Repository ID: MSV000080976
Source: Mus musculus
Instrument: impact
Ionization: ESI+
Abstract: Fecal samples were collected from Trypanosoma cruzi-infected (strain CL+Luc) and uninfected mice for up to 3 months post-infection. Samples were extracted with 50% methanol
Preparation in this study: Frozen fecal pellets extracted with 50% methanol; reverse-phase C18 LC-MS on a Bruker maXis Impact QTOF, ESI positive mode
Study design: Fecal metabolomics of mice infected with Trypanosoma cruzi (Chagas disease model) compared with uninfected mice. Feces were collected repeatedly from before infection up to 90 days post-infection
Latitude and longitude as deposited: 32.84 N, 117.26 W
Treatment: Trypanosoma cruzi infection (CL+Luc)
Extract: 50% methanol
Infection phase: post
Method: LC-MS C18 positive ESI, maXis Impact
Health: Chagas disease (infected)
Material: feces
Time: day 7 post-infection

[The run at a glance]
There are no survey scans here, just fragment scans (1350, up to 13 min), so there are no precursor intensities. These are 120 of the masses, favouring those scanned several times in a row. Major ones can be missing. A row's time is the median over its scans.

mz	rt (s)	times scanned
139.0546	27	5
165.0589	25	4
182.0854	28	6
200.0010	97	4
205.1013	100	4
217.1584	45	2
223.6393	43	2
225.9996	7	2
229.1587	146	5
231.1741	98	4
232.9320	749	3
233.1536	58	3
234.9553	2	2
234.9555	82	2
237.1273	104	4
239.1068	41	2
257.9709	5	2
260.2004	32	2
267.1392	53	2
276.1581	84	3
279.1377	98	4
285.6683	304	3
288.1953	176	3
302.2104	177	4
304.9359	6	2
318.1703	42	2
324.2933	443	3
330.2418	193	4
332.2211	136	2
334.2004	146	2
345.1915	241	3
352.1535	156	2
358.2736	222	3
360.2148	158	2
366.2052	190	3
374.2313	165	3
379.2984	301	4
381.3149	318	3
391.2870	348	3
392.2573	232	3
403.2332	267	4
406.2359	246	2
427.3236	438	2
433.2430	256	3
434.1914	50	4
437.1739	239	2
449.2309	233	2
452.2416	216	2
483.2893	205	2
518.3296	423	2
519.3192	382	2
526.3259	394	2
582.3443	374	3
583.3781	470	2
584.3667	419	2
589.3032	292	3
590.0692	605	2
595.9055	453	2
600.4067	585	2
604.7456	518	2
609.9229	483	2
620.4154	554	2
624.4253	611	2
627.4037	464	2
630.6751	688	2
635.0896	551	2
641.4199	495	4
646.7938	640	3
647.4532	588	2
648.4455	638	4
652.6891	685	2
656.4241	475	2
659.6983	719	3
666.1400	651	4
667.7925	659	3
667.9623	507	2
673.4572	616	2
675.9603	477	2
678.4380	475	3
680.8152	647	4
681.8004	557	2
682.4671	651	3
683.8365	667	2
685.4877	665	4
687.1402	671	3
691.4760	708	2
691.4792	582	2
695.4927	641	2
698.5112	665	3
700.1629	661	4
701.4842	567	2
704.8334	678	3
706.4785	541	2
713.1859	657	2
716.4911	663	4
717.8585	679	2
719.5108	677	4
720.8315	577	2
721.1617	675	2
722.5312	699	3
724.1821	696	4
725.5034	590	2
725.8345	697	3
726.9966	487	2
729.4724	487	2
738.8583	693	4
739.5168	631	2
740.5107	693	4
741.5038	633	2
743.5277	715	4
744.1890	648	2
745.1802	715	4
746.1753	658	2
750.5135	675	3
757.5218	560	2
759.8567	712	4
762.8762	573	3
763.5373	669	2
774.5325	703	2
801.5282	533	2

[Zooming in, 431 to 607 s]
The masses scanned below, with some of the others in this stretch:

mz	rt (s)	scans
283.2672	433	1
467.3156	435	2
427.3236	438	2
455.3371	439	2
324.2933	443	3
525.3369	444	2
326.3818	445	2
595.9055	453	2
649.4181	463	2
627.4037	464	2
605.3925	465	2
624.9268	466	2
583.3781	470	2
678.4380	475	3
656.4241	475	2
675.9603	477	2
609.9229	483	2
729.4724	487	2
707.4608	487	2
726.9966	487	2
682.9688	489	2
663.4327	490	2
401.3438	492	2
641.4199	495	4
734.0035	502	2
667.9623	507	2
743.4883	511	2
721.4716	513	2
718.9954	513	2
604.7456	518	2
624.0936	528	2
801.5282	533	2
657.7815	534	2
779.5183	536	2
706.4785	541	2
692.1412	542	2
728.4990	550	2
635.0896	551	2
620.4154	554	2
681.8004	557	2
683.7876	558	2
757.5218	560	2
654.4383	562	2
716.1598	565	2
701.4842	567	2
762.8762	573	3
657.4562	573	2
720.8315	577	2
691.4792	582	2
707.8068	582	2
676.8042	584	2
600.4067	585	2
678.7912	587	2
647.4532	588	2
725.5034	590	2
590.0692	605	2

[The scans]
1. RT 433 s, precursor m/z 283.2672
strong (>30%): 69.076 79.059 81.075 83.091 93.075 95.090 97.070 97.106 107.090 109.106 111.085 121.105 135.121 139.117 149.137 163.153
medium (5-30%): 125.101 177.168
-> Unknown.

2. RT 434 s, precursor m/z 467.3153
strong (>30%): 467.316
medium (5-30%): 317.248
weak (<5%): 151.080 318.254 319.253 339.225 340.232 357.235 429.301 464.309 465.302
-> Best ion formula, uncertain: C28H44NaO4+. This scan alone may not settle the call.

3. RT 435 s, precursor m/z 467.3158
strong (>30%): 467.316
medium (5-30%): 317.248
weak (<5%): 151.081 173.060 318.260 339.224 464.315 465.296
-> Best ion formula, uncertain: C28H44NaO4+. This scan alone may not settle the call.
Assigned peaks: 467.316 C28H44NaO4+ precursor; 173.060 C11H9O2+

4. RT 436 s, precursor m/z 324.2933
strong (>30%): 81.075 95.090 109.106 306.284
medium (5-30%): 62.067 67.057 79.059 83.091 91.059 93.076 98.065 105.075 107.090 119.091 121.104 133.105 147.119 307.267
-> Best ion formula, uncertain: C20H38NO2+. This scan alone may not settle the call. Much of the strong signal is not assigned to this ion.

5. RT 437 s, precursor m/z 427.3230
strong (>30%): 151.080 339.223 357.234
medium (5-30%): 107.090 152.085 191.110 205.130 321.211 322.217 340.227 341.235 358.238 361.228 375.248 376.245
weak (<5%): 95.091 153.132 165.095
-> Best ion formula, uncertain: C28H43O3+. Much of the strong signal is not assigned to this ion.

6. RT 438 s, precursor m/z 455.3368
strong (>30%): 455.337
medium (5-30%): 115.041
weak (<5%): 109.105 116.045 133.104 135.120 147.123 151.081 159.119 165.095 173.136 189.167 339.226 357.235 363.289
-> Ion formula C24H48NaO6+; adduct and structure open. This scan alone may not settle the call.

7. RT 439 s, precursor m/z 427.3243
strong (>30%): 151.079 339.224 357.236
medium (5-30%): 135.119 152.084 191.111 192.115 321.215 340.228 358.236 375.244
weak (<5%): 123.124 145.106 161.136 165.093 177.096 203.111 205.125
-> Best ion formula, uncertain: C28H43O3+. Much of the strong signal is not assigned to this ion.

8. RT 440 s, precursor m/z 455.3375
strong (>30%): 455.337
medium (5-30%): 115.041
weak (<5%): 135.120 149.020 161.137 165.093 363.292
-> Ion C24H48NaO6+, likely [M+Na]+ of C24H48O6; structure open. Class: Fatty Acyls. This scan alone may not settle the call.
Assigned peaks: 455.337 C24H48NaO6+ precursor; 165.093 C10H13O2+; 115.041 C5H7O3+

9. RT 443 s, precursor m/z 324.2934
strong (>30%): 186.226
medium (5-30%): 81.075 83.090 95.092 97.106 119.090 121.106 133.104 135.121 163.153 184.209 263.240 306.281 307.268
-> Ion formula C20H38NO2+; adduct and structure open. Much of the strong signal is not assigned to this ion.

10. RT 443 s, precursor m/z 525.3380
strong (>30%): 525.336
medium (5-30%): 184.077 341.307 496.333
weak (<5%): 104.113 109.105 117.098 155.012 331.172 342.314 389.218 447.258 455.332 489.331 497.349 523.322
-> Ranked ion formulas (unconfirmed): C28H49N2O5S+, score 0.09.

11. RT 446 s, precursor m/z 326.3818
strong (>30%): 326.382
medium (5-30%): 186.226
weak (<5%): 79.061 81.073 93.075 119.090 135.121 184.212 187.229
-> Ion formula C22H48N+; adduct and structure open. This scan alone may not settle the call.

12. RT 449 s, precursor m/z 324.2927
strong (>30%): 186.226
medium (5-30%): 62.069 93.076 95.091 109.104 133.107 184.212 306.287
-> Ion formula C20H38NO2+; adduct and structure open. Much of the strong signal is not assigned to this ion.

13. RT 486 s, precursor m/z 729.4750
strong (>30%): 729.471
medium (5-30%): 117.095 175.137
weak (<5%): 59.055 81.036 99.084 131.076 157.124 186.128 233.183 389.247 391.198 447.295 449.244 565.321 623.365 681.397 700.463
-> No confident match or formula.

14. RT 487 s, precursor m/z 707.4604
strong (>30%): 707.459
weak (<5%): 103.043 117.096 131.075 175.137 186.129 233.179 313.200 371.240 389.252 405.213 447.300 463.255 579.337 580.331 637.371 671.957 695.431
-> Best ion formula, uncertain: C34H68NaO13+. This scan alone may not settle the call.

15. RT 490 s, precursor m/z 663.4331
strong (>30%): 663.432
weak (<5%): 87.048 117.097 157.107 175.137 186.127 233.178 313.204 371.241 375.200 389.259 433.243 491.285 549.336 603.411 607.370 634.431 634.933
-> Neutral losses: C4H8 to 607.370, C2H4O2 to 603.411.

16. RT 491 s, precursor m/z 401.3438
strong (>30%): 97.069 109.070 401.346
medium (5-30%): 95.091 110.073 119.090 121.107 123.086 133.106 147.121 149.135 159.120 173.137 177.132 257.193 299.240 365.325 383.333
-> Ion C27H45O2+, likely [M+H]+ of C27H44O2; structure open. Much of the strong signal is not assigned to this ion.

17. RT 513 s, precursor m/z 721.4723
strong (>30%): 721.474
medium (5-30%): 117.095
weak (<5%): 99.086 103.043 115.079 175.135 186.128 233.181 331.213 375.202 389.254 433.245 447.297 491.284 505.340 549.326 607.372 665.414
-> Neutral losses: C4H8 to 665.414.

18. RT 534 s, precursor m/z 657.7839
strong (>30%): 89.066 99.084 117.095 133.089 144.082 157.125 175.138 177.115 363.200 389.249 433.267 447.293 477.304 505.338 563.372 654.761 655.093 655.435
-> Unassigned.

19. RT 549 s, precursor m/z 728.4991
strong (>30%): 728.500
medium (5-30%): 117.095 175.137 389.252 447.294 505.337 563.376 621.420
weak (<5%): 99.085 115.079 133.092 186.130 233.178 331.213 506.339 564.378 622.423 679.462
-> No annotation.

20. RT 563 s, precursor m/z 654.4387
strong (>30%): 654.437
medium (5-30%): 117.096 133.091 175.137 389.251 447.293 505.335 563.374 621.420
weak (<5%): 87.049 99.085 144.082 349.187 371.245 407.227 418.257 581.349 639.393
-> Neutral losses: C3H9NO2 to 563.374.

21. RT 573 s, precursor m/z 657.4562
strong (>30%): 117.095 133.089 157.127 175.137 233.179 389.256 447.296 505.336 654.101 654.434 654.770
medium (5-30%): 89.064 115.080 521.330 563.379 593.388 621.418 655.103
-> Best ion formula, uncertain: C34H66NaO10+. The call may need more than this one scan. Much of the strong signal is not assigned to this ion.

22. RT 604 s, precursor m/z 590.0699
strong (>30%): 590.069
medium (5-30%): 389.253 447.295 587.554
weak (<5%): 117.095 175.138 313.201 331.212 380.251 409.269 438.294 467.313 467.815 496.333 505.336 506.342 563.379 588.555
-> Reads as inorganic or metal-containing ion. This scan alone may not settle the call.

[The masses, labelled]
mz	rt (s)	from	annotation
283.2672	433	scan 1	no label
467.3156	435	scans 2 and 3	tentatively C28H44NaO4+
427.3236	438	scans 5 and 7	tentatively C28H43O3+ (the spectrum may be mixed)
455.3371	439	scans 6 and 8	probably C24H48O6 [M+Na]+
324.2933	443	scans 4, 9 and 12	tentatively C20H38NO2+ (the spectrum may be mixed)
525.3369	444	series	likely a PEG-type polymer or detergent, one of a series 44.026 Da apart in neutral mass
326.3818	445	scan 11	probably C22H48N+
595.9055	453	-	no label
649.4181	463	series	likely a PEG-type polymer or detergent, one of a series 44.026 Da apart in neutral mass
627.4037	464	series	likely a PEG-type polymer or detergent, one of a series 44.026 Da apart in neutral mass
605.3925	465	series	likely a PEG-type polymer or detergent, one of a series 44.026 Da apart in neutral mass
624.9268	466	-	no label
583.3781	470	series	likely a PEG-type polymer or detergent, one of a series 44.026 Da apart in neutral mass
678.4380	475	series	likely a PEG-type polymer or detergent, one of a series 44.026 Da apart in neutral mass
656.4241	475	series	likely a PEG-type polymer or detergent, one of a series 44.026 Da apart in neutral mass
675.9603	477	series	likely a PEG-type polymer or detergent, one of a series 44.026 Da apart in neutral mass
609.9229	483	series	likely a PEG-type polymer or detergent, one of a series 44.026 Da apart in neutral mass
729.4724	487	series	likely a PEG-type polymer or detergent, one of a series 44.026 Da apart in neutral mass
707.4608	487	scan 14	tentatively C34H68NaO13+, in a PEG-type series, so probably a contaminant
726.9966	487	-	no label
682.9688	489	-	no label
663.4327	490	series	likely a PEG-type polymer or detergent, one of a series 44.026 Da apart in neutral mass
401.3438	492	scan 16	probably C27H44O2 [M+H]+ (the spectrum may be mixed)
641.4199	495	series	likely a PEG-type polymer or detergent, one of a series 44.026 Da apart in neutral mass
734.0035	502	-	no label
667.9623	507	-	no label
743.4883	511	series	likely a PEG-type polymer or detergent, one of a series 44.026 Da apart in neutral mass
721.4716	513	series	likely a PEG-type polymer or detergent, one of a series 44.026 Da apart in neutral mass
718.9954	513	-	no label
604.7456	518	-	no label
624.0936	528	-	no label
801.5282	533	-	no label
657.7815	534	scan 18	no label
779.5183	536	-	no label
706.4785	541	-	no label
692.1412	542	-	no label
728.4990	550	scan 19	no label
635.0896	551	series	likely a PEG-type polymer or detergent, one of a series 44.026 Da apart in neutral mass
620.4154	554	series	likely a PEG-type polymer or detergent, one of a series 44.026 Da apart in neutral mass
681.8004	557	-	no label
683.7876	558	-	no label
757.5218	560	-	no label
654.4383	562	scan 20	no label
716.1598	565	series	likely a PEG-type polymer or detergent, one of a series 44.026 Da apart in neutral mass
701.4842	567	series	likely a PEG-type polymer or detergent, one of a series 44.026 Da apart in neutral mass
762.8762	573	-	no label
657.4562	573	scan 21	tentatively C34H66NaO10+ (the spectrum may be mixed), in a PEG-type series, so probably a contaminant
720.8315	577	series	likely a PEG-type polymer or detergent, one of a series 44.026 Da apart in neutral mass
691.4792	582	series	likely a PEG-type polymer or detergent, one of a series 44.026 Da apart in neutral mass
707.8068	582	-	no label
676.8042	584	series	likely a PEG-type polymer or detergent, one of a series 44.026 Da apart in neutral mass
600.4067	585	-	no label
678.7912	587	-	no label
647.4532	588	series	likely a PEG-type polymer or detergent, one of a series 44.026 Da apart in neutral mass
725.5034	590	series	likely a PEG-type polymer or detergent, one of a series 44.026 Da apart in neutral mass
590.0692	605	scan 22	probably an inorganic or metal-containing ion